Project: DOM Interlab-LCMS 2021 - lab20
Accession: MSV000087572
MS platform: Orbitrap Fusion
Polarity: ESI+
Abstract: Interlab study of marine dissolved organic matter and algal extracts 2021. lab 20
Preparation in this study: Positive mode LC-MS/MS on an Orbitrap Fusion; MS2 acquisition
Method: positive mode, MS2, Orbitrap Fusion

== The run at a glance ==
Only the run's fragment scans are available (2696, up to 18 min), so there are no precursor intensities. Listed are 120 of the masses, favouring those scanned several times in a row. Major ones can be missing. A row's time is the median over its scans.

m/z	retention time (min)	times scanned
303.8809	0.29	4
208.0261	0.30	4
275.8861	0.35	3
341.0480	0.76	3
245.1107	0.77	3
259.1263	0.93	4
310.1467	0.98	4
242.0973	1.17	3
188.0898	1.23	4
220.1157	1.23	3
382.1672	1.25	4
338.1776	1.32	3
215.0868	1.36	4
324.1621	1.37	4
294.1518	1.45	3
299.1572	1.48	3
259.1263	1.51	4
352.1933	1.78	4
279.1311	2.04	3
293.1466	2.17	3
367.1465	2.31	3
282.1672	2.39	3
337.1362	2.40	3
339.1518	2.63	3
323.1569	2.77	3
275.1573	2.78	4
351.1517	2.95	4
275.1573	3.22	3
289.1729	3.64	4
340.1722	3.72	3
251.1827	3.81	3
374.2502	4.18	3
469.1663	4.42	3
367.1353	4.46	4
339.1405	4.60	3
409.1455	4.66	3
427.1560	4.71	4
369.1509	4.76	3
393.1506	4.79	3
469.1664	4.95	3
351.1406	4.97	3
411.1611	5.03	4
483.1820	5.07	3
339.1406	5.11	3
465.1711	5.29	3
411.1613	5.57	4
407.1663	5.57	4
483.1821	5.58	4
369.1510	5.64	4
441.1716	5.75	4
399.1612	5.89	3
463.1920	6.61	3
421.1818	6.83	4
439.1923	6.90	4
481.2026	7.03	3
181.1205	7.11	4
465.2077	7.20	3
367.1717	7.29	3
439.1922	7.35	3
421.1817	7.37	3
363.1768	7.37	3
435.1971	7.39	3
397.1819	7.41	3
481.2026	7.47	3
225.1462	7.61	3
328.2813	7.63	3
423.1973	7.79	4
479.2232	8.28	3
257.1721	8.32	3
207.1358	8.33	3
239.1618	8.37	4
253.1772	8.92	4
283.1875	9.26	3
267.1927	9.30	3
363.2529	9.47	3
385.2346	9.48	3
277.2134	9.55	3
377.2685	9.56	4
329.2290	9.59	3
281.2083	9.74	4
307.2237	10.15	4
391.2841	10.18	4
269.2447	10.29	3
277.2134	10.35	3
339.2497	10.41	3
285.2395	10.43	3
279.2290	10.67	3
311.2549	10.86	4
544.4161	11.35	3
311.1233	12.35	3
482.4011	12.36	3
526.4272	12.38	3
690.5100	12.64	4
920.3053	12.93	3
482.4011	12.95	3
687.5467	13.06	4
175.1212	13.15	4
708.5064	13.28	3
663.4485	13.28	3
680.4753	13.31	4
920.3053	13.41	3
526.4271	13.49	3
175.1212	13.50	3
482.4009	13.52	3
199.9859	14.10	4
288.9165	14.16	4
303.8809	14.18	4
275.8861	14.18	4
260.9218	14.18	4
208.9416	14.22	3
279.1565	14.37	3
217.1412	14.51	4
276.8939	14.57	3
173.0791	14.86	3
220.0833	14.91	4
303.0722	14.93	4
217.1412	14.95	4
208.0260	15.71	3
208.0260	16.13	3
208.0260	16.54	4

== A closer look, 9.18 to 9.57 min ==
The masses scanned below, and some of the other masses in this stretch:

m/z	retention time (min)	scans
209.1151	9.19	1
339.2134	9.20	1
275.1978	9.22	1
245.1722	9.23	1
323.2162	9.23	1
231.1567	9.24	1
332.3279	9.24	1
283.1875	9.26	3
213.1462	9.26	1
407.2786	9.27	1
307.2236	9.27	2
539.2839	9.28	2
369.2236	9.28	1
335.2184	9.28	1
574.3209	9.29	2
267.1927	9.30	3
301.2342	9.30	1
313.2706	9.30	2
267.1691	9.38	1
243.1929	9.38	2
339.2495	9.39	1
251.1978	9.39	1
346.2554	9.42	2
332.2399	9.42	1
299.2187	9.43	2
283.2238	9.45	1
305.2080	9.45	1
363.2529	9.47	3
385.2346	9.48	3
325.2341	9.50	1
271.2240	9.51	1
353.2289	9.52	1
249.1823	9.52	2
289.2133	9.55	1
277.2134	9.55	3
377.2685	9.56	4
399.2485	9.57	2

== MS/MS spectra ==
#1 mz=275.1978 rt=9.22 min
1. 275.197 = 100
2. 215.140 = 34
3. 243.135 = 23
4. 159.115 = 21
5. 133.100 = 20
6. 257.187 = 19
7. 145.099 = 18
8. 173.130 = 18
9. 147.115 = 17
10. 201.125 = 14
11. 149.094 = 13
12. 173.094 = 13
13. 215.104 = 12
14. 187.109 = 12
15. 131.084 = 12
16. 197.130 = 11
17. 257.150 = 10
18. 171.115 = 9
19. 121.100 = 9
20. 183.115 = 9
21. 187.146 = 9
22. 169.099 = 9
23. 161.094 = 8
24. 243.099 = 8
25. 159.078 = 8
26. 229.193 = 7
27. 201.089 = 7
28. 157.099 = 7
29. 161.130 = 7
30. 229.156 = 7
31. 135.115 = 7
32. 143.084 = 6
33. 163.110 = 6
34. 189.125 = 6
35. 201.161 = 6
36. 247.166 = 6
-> Composition C18H27O2+; not identified further. (p = 1.00).
Peak formulas, by exact mass: m/z 121.100 C9H13+ (C9H14O2 lost); m/z 131.084 C10H11+ (C8H16O2 lost); m/z 133.100 C10H13+ (C8H14O2 lost); m/z 135.115 C10H15+ (C8H12O2 lost); m/z 143.084 C11H11+ (C7H16O2 lost); m/z 145.099 C11H13+ (C7H14O2 lost); m/z 147.115 C11H15+ (C7H12O2 lost); m/z 149.094 C10H13O+ (C8H14O lost); m/z 157.099 C12H13+ (C6H14O2 lost); m/z 159.078 C11H11O+ (C7H16O lost); m/z 159.115 C12H15+ (C6H12O2 lost); m/z 161.094 C11H13O+ (C7H14O lost); m/z 161.130 C12H17+ (C6H10O2 lost); m/z 163.110 C11H15O+ (C7H12O lost); m/z 171.115 C13H15+ (C5H12O2 lost); m/z 173.094 C12H13O+ (C6H14O lost); m/z 173.130 C13H17+ (C5H10O2 lost); m/z 187.109 C13H15O+ (C5H12O lost); m/z 187.146 C14H19+ (C4H8O2 lost); m/z 189.125 C13H17O+ (C5H10O lost); m/z 197.130 C15H17+; m/z 201.125 C14H17O+ (C4H10O lost); m/z 201.161 C15H21+ (C3H6O2 lost); m/z 215.140 C15H19O+ (C3H8O lost); m/z 229.156 C16H21O+ (C2H6O lost); m/z 229.193 C17H25+ (CH2O2 lost); m/z 247.166 C16H23O2+ (C2H4 lost); m/z 257.187 C18H25O+ (H2O lost); m/z 275.197 C18H27O2+ (precursor)

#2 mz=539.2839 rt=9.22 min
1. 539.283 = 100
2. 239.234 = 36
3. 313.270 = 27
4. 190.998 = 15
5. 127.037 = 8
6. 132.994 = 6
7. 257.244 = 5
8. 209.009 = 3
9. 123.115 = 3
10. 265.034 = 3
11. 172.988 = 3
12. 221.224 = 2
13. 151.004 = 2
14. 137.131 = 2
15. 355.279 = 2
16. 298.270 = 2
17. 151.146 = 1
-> Tentative composition C25H47O10S+. This ion alone may not settle the call. (p = 0.83).
Peak formulas, by exact mass: m/z 123.115 C9H15+; m/z 127.037 C6H7O3+; m/z 132.994 C4H5O3S+; m/z 137.131 C10H17+; m/z 151.004 C4H7O4S+; m/z 172.988 C6H5O4S+; m/z 190.998 C6H7O5S+; m/z 209.009 C6H9O6S+; m/z 221.224 C16H29+; m/z 239.234 C16H31O+; m/z 257.244 C16H33O2+; m/z 265.034 C9H13O7S+; m/z 313.270 C19H37O3+; m/z 539.283 C25H47O10S+ (precursor)

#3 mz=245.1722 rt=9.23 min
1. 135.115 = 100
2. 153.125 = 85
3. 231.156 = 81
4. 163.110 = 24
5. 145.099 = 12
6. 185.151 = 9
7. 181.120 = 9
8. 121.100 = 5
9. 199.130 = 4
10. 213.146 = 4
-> Ion C13H25O4+, likely [M+H]+ of C13H24O4; structure open. (p = 0.96). Likely class: Fatty Acyls.
Candidates for C13H24O4 [M+H]+, with the chance of each: Dimethyl undecanedioate, COC(=O)CCCCCCCCCC(=O)OC, p=0.14; 12-methoxy-12-oxododecanoic acid, COC(=O)CCCCCCCCCCC(=O)O, p=0.04; other, p=0.82
Peak formulas, by exact mass: m/z 121.100 C9H13+; m/z 135.115 C10H15+; m/z 145.099 C11H13+; m/z 153.125 C10H17O+ (C3H8O3 lost); m/z 163.110 C11H15O+; m/z 181.120 C11H17O2+; m/z 185.151 C11H21O2+ (C2H4O2 lost); m/z 231.156 C12H23O4+ (CH2 lost)

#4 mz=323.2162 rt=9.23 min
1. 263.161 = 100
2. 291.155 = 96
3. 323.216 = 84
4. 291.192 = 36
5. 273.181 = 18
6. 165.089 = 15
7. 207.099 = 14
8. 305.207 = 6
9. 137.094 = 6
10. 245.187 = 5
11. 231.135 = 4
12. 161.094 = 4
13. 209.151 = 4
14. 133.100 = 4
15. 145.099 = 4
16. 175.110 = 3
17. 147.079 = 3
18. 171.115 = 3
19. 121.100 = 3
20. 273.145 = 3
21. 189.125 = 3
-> Tentative composition C17H32NaO4+. This ion alone may not settle the call.

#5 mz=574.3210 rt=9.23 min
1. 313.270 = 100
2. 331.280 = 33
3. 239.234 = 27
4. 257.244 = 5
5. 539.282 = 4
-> Tentatively the lipid SQMG 16:0 (C25H48O11S, [M+NH4]+). (p = 0.52).
Peak formulas, by exact mass: m/z 239.234 C16H31O+; m/z 257.244 C16H33O2+; m/z 313.270 C19H37O3+; m/z 331.280 C19H39O4+

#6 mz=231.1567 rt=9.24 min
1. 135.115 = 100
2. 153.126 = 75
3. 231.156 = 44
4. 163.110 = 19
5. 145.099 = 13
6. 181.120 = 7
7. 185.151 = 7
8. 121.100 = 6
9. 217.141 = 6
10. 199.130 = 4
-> Composition C12H23O4+; not identified further. (p = 1.00).
Peak formulas, by exact mass: m/z 121.100 C9H13+; m/z 135.115 C10H15+; m/z 145.099 C11H13+; m/z 153.126 C10H17O+ (C2H6O3 lost); m/z 163.110 C11H15O+; m/z 181.120 C11H17O2+; m/z 185.151 C11H21O2+ (CH2O2 lost); m/z 217.141 C11H21O4+ (CH2 lost); m/z 231.156 C12H23O4+ (precursor)

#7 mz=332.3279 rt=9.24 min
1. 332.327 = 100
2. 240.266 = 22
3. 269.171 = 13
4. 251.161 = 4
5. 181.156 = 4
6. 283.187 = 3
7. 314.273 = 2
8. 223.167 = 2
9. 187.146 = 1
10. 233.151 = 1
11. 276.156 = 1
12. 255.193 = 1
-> [M]+ of C23H42N; probably Benzyl-dimethyl-tetradecylammonium, CCCCCCCCCCCCCC[N+](C)(C)Cc1ccccc1 or a near isomer.

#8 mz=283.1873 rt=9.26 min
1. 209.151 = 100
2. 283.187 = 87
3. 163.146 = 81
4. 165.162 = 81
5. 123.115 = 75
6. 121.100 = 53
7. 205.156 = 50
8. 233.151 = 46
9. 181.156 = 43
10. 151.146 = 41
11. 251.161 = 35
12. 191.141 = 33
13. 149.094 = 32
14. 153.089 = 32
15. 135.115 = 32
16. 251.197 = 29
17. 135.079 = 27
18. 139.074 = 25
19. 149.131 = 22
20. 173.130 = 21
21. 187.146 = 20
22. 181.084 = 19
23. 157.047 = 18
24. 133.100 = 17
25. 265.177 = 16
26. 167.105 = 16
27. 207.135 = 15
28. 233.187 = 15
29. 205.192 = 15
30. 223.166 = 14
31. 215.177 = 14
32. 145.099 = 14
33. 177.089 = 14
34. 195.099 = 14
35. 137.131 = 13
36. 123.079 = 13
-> Ion C16H27O4+, likely [M+H]+ of C16H26O4; structure open. (p = 0.83).
Peak formulas, by exact mass: m/z 121.100 C9H13+ (C7H14O4 lost); m/z 123.079 C8H11O+ (C8H16O3 lost); m/z 123.115 C9H15+ (C7H12O4 lost); m/z 133.100 C10H13+ (C6H14O4 lost); m/z 135.079 C9H11O+ (C7H16O3 lost); m/z 135.115 C10H15+ (C6H12O4 lost); m/z 137.131 C10H17+ (C6H10O4 lost); m/z 139.074 C8H11O2+ (C8H16O2 lost); m/z 145.099 C11H13+; m/z 149.094 C10H13O+ (C6H14O3 lost); m/z 149.131 C11H17+ (C5H10O4 lost); m/z 151.146 C11H19+ (C5H8O4 lost); m/z 153.089 C9H13O2+ (C7H14O2 lost); m/z 157.047 C7H9O4+ (C9H18 lost); m/z 163.146 C12H19+ (C4H8O4 lost); m/z 165.162 C12H21+ (C4H6O4 lost); m/z 167.105 C10H15O2+ (C6H12O2 lost); m/z 173.130 C13H17+; m/z 181.084 C10H13O3+ (C6H14O lost); m/z 181.156 C12H21O+ (C4H6O3 lost); m/z 187.146 C14H19+; m/z 191.141 C13H19O+ (C3H8O3 lost); m/z 195.099 C11H15O3+ (C5H12O lost); m/z 205.156 C14H21O+ (C2H6O3 lost); m/z 205.192 C15H25+ (CH2O4 lost); m/z 207.135 C13H19O2+ (C3H8O2 lost); m/z 209.151 C13H21O2+ (C3H6O2 lost); m/z 223.166 C14H23O2+ (C2H4O2 lost); m/z 233.151 C15H21O2+; m/z 251.161 C15H23O3+ (CH4O lost); m/z 265.177 C16H25O3+ (H2O lost); m/z 283.187 C16H27O4+ (precursor)

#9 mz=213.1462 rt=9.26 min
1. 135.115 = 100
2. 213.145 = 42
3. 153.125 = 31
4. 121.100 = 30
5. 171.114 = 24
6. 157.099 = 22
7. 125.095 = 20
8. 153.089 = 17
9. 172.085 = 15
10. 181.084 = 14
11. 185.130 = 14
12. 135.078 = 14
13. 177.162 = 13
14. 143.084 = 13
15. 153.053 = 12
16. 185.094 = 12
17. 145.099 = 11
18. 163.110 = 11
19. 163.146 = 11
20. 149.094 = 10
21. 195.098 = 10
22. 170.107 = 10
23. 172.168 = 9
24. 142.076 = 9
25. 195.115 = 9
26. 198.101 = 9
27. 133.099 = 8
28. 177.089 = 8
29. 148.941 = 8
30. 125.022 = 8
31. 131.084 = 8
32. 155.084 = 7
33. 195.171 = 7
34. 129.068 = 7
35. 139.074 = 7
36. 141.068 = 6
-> Ion C12H21O3+, likely [M+H]+ of C12H20O3; structure open. (p = 0.85).
Peak formulas, by exact mass: m/z 121.100 C9H13+ (C3H8O3 lost); m/z 125.095 C8H13O+ (C4H8O2 lost); m/z 129.068 C10H9+; m/z 131.084 C10H11+; m/z 133.099 C10H13+; m/z 135.078 C9H11O+; m/z 135.115 C10H15+ (C2H6O3 lost); m/z 139.074 C8H11O2+ (C4H10O lost); m/z 143.084 C11H11+; m/z 145.099 C11H13+; m/z 149.094 C10H13O+; m/z 153.089 C9H13O2+ (C3H8O lost); m/z 153.125 C10H17O+ (C2H4O2 lost); m/z 163.110 C11H15O+; m/z 213.145 C12H21O3+ (precursor)

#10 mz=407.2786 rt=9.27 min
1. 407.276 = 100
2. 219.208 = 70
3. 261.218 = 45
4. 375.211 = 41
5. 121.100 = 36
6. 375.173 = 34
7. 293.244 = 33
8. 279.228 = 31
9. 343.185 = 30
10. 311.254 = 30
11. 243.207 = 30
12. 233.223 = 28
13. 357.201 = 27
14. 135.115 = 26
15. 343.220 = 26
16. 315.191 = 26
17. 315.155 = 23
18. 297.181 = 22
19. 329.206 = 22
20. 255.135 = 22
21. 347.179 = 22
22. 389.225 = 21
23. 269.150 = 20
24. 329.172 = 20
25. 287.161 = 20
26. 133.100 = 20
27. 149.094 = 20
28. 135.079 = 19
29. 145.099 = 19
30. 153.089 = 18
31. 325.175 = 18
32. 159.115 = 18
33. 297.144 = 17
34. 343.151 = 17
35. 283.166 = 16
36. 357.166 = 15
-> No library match. No formula scored well. Low-mass fragments fit 159.115 C12H15+, 149.094 C10H13O+, 145.099 C11H13+, 135.115 C10H15+, 135.079 C9H11O+, 133.100 C10H13+, 121.100 C9H13+.

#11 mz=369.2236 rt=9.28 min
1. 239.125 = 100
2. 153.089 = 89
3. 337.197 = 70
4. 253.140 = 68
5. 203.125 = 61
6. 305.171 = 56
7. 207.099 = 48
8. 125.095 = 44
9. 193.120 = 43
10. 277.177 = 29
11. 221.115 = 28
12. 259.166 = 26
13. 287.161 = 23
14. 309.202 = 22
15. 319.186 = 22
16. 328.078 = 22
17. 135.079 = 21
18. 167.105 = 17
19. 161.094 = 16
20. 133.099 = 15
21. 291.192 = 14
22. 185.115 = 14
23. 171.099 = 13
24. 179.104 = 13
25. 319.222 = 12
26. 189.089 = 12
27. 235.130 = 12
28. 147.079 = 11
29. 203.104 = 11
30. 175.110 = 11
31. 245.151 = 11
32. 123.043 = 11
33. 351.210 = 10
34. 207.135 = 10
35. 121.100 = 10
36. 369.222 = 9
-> Composition C20H33O6+; not identified further. (p = 0.99).
Peak formulas, by exact mass: m/z 121.100 C9H13+; m/z 123.043 C7H7O2+; m/z 125.095 C8H13O+; m/z 133.099 C10H13+; m/z 135.079 C9H11O+; m/z 147.079 C10H11O+; m/z 153.089 C9H13O2+; m/z 161.094 C11H13O+; m/z 167.105 C10H15O2+; m/z 171.099 C9H15O3+ (C11H18O3 lost); m/z 175.110 C12H15O+ (C8H18O5 lost); m/z 179.104 C11H15O2+ (C9H18O4 lost); m/z 185.115 C10H17O3+ (C10H16O3 lost); m/z 189.089 C12H13O2+; m/z 193.120 C12H17O2+ (C8H16O4 lost); m/z 203.125 C10H19O4+ (C10H14O2 lost); m/z 207.099 C12H15O3+ (C8H18O3 lost); m/z 207.135 C13H19O2+ (C7H14O4 lost); m/z 221.115 C13H17O3+ (C7H16O3 lost); m/z 235.130 C14H19O3+ (C6H14O3 lost); m/z 239.125 C13H19O4+ (C7H14O2 lost); m/z 253.140 C14H21O4+ (C6H12O2 lost); m/z 259.166 C17H23O2+; m/z 277.177 C17H25O3+ (C3H8O3 lost); m/z 287.161 C18H23O3+; m/z 291.192 C18H27O3+ (C2H6O3 lost); m/z 305.171 C18H25O4+; m/z 309.202 C18H29O4+ (C2H4O2 lost); m/z 319.186 C19H27O4+; m/z 337.197 C19H29O5+ (CH4O lost); m/z 369.222 C20H33O6+ (precursor)

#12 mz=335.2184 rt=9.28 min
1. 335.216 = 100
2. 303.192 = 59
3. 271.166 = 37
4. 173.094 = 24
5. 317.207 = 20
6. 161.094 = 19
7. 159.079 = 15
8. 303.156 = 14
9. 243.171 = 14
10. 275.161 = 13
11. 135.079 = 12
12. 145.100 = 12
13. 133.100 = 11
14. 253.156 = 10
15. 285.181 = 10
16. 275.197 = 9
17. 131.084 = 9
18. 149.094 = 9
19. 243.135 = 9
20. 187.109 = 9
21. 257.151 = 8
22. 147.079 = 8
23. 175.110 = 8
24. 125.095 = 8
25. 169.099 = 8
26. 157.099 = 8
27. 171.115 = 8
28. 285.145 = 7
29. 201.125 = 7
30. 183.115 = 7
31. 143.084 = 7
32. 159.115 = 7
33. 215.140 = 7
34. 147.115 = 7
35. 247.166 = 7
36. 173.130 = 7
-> Composition C20H31O4+; not identified further. (p = 1.00).
Peak formulas, by exact mass: m/z 125.095 C8H13O+; m/z 131.084 C10H11+; m/z 133.100 C10H13+; m/z 135.079 C9H11O+; m/z 143.084 C11H11+ (C9H20O4 lost); m/z 145.100 C11H13+ (C9H18O4 lost); m/z 147.079 C10H11O+ (C10H20O3 lost); m/z 147.115 C11H15+ (C9H16O4 lost); m/z 149.094 C10H13O+ (C10H18O3 lost); m/z 157.099 C12H13+ (C8H18O4 lost); m/z 159.079 C11H11O+ (C9H20O3 lost); m/z 159.115 C12H15+ (C8H16O4 lost); m/z 161.094 C11H13O+ (C9H18O3 lost); m/z 169.099 C13H13+; m/z 171.115 C13H15+ (C7H16O4 lost); m/z 173.094 C12H13O+ (C8H18O3 lost); m/z 173.130 C13H17+ (C7H14O4 lost); m/z 175.110 C12H15O+ (C8H16O3 lost); m/z 183.115 C14H15+; m/z 187.109 C13H15O+ (C7H16O3 lost); m/z 201.125 C14H17O+ (C6H14O3 lost); m/z 215.140 C15H19O+ (C5H12O3 lost); m/z 243.171 C17H23O+ (C3H8O3 lost); m/z 247.166 C16H23O2+ (C4H8O2 lost); m/z 253.156 C18H21O+; m/z 257.151 C17H21O2+; m/z 271.166 C18H23O2+; m/z 275.161 C17H23O3+ (C3H8O lost); m/z 275.197 C18H27O2+ (C2H4O2 lost); m/z 285.181 C19H25O2+; m/z 303.192 C19H27O3+ (CH4O lost); m/z 317.207 C20H29O3+ (H2O lost); m/z 335.216 C20H31O4+ (precursor)

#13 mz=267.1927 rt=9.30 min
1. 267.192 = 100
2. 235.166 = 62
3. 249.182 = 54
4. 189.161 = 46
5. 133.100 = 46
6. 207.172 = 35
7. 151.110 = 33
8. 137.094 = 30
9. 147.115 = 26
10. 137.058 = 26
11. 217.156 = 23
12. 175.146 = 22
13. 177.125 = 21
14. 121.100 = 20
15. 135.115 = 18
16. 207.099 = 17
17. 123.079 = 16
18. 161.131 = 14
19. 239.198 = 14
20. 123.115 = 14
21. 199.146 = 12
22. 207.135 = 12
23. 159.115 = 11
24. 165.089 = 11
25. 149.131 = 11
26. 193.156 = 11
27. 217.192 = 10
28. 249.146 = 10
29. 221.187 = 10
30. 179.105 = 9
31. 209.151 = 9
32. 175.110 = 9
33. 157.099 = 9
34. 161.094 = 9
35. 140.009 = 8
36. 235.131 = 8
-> Composition C16H27O3+; not identified further. (p = 1.00).
Peak formulas, by exact mass: m/z 121.100 C9H13+ (C7H14O3 lost); m/z 123.079 C8H11O+ (C8H16O2 lost); m/z 123.115 C9H15+ (C7H12O3 lost); m/z 133.100 C10H13+ (C6H14O3 lost); m/z 135.115 C10H15+ (C6H12O3 lost); m/z 137.058 C8H9O2+ (C8H18O lost); m/z 137.094 C9H13O+ (C7H14O2 lost); m/z 147.115 C11H15+ (C5H12O3 lost); m/z 149.131 C11H17+ (C5H10O3 lost); m/z 151.110 C10H15O+ (C6H12O2 lost); m/z 161.131 C12H17+ (C4H10O3 lost); m/z 165.089 C10H13O2+ (C6H14O lost); m/z 175.146 C13H19+ (C3H8O3 lost); m/z 177.125 C12H17O+ (C4H10O2 lost); m/z 179.105 C11H15O2+ (C5H12O lost); m/z 189.161 C14H21+ (C2H6O3 lost); m/z 193.156 C13H21O+ (C3H6O2 lost); m/z 199.146 C15H19+; m/z 207.135 C13H19O2+ (C3H8O lost); m/z 207.172 C14H23O+ (C2H4O2 lost); m/z 209.151 C13H21O2+ (C3H6O lost); m/z 217.156 C15H21O+; m/z 221.187 C15H25O+ (CH2O2 lost); m/z 235.166 C15H23O2+ (CH4O lost); m/z 239.198 C15H27O2+ (CO lost); m/z 249.182 C16H25O2+ (H2O lost); m/z 267.192 C16H27O3+ (precursor)

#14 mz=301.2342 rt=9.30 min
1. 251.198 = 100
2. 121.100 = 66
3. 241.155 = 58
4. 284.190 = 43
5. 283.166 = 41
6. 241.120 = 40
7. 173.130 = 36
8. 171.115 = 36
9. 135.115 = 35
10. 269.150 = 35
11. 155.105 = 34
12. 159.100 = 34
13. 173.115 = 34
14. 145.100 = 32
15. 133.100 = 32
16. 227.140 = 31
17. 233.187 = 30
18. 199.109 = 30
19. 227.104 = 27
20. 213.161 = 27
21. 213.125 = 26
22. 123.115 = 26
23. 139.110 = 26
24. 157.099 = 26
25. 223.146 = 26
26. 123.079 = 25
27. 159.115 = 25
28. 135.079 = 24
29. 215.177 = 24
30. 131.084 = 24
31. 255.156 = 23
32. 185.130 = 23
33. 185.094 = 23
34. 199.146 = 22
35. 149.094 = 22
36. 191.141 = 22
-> Tentative composition C17H33O4+. (p = 0.78).
Candidates for C17H32O4 [M+H]+, with the chance of each: 16-methoxy-16-oxohexadecanoic acid, COC(=O)CCCCCCCCCCCCCCC(=O)O, p=0.20; CCCCCC(O)CC(=O)CCC1CCC(O)C(OC)C1, p=0.04; methyl 16-hydroxy-10-oxohexadecanoate, COC(=O)CCCCCCCCC(=O)CCCCCCO, p=0.03; other, p=0.73
Peak formulas, by exact mass: m/z 121.100 C9H13+; m/z 123.079 C8H11O+; m/z 123.115 C9H15+ (C8H18O4 lost); m/z 131.084 C10H11+; m/z 133.100 C10H13+; m/z 135.079 C9H11O+; m/z 135.115 C10H15+; m/z 139.110 C9H15O+ (C8H18O3 lost); m/z 145.100 C11H13+; m/z 149.094 C10H13O+; m/z 155.105 C9H15O2+ (C8H18O2 lost); m/z 157.099 C12H13+; m/z 159.100 C8H15O3+ (C9H18O lost); m/z 159.115 C12H15+; m/z 173.115 C9H17O3+ (C8H16O lost); m/z 185.130 C14H17+; m/z 199.146 C15H19+; m/z 213.161 C16H21+; m/z 215.177 C16H23+; m/z 233.187 C16H25O+; m/z 251.198 C16H27O2+

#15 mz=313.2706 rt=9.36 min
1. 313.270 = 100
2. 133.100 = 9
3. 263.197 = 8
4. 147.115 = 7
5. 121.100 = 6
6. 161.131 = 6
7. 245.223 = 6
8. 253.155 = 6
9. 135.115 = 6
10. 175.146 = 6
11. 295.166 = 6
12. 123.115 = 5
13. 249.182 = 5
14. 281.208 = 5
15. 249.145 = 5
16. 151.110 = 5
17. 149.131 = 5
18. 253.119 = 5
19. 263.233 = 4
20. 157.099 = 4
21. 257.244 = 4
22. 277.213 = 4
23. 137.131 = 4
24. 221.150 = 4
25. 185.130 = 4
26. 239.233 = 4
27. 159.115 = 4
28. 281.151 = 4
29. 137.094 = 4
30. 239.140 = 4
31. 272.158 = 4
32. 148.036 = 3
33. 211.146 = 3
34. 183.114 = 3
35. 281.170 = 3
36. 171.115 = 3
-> Tentative composition C19H37O3+. A better scan would help confirm this.

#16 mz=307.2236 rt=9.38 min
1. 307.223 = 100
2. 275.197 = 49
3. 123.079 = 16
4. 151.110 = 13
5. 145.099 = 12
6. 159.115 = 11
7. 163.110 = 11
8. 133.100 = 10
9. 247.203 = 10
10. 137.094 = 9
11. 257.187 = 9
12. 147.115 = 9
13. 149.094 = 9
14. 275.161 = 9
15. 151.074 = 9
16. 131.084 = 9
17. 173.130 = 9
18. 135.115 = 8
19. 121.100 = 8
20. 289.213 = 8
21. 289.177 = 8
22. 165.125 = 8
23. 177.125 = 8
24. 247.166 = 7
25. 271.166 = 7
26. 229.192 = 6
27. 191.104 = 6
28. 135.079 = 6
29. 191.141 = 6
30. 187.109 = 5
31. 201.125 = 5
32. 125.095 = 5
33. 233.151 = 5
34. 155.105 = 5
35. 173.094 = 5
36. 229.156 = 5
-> Composition C19H31O3+; not identified further. Possibly formed in the source. (p = 1.00).
Peak formulas, by exact mass: m/z 121.100 C9H13+ (C10H18O3 lost); m/z 123.079 C8H11O+ (C11H20O2 lost); m/z 125.095 C8H13O+ (C11H18O2 lost); m/z 131.084 C10H11+ (C9H20O3 lost); m/z 133.100 C10H13+ (C9H18O3 lost); m/z 135.079 C9H11O+ (C10H20O2 lost); m/z 135.115 C10H15+ (C9H16O3 lost); m/z 137.094 C9H13O+ (C10H18O2 lost); m/z 145.099 C11H13+ (C8H18O3 lost); m/z 147.115 C11H15+ (C8H16O3 lost); m/z 149.094 C10H13O+ (C9H18O2 lost); m/z 151.074 C9H11O2+ (C10H20O lost); m/z 151.110 C10H15O+ (C9H16O2 lost); m/z 155.105 C9H15O2+ (C10H16O lost); m/z 159.115 C12H15+ (C7H16O3 lost); m/z 163.110 C11H15O+ (C8H16O2 lost); m/z 165.125 C11H17O+ (C8H14O2 lost); m/z 173.130 C13H17+ (C6H14O3 lost); m/z 177.125 C12H17O+ (C7H14O2 lost); m/z 191.104 C12H15O2+ (C7H16O lost); m/z 191.141 C13H19O+ (C6H12O2 lost); m/z 229.156 C16H21O+; m/z 229.192 C17H25+ (C2H6O3 lost); m/z 233.151 C15H21O2+ (C4H10O lost); m/z 247.166 C16H23O2+ (C3H8O lost); m/z 247.203 C17H27O+ (C2H4O2 lost); m/z 257.187 C18H25O+; m/z 275.197 C18H27O2+ (CH4O lost); m/z 289.213 C19H29O2+ (H2O lost); m/z 307.223 C19H31O3+ (precursor)

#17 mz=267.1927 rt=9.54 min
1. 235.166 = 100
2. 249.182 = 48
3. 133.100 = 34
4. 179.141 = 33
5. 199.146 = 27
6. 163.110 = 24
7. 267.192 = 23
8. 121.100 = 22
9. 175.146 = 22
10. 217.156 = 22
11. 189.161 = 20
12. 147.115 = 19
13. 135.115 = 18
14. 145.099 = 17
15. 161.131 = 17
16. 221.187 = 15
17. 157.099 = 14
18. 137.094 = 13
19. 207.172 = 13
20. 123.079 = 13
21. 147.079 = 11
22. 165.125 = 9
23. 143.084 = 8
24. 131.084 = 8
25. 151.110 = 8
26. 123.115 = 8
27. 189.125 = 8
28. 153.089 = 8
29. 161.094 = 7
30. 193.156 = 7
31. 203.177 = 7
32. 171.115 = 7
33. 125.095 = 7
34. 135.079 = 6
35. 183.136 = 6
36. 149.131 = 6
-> Composition C16H27O3+; not identified further. (p = 1.00).
Peak formulas, by exact mass: m/z 121.100 C9H13+ (C7H14O3 lost); m/z 123.079 C8H11O+ (C8H16O2 lost); m/z 123.115 C9H15+ (C7H12O3 lost); m/z 125.095 C8H13O+ (C8H14O2 lost); m/z 131.084 C10H11+; m/z 133.100 C10H13+ (C6H14O3 lost); m/z 135.079 C9H11O+ (C7H16O2 lost); m/z 135.115 C10H15+ (C6H12O3 lost); m/z 137.094 C9H13O+ (C7H14O2 lost); m/z 143.084 C11H11+; m/z 145.099 C11H13+; m/z 147.115 C11H15+ (C5H12O3 lost); m/z 149.131 C11H17+ (C5H10O3 lost); m/z 151.110 C10H15O+ (C6H12O2 lost); m/z 153.089 C9H13O2+ (C7H14O lost); m/z 161.131 C12H17+ (C4H10O3 lost); m/z 163.110 C11H15O+ (C5H12O2 lost); m/z 165.125 C11H17O+ (C5H10O2 lost); m/z 171.115 C13H15+; m/z 175.146 C13H19+ (C3H8O3 lost); m/z 179.141 C12H19O+ (C4H8O2 lost); m/z 183.136 C11H19O2+ (C5H8O lost); m/z 189.125 C13H17O+; m/z 189.161 C14H21+ (C2H6O3 lost); m/z 193.156 C13H21O+ (C3H6O2 lost); m/z 199.146 C15H19+; m/z 203.177 C15H23+ (CH2O2 + H2O lost); m/z 207.172 C14H23O+ (C2H4O2 lost); m/z 217.156 C15H21O+; m/z 221.187 C15H25O+ (CH2O2 lost); m/z 235.166 C15H23O2+ (CH4O lost); m/z 249.182 C16H25O2+ (H2O lost); m/z 267.192 C16H27O3+ (precursor)

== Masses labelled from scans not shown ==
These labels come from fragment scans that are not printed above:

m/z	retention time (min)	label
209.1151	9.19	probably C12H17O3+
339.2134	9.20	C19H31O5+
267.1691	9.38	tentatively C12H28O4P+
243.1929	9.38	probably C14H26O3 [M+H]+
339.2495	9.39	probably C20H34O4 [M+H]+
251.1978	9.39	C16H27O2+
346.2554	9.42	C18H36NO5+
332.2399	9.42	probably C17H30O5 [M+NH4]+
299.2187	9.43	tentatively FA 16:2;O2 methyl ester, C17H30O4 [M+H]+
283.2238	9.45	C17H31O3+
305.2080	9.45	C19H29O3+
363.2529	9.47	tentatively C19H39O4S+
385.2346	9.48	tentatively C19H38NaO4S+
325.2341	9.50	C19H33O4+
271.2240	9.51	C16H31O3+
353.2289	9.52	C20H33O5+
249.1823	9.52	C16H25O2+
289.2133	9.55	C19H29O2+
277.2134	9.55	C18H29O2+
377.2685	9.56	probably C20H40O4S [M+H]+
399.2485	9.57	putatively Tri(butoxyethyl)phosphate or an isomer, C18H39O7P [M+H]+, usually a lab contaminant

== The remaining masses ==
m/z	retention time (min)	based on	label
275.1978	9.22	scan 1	C18H27O2+
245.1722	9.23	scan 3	probably C13H24O4 [M+H]+
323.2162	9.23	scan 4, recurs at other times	tentatively C17H32NaO4+ (perhaps background, or a peak's tail)
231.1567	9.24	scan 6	C12H23O4+
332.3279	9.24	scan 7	likely Benzyl-dimethyl-tetradecylammonium or an isomer, C23H42N [M]+, usually a lab contaminant
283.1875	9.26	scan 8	probably C16H26O4 [M+H]+
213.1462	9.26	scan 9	probably C12H20O3 [M+H]+
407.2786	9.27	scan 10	unassigned
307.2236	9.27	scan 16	C19H31O3+
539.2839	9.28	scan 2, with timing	probably [M+H-H2O]+ of the molecule that gives 574.3209 (tentatively SQMG 16:0)
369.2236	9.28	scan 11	C20H33O6+
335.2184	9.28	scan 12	C20H31O4+
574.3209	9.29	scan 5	tentatively SQMG 16:0, C25H48O11S [M+NH4]+
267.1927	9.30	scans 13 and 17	C16H27O3+
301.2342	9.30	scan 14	tentatively C17H33O4+
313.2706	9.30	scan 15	tentatively C19H37O3+

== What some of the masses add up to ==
- At 9.29 min, 2 masses probably come from one molecule, tentatively SQMG 16:0 (C25H48O11S): 574.3209 [M+NH4]+ and 539.2839 [M+H-H2O]+.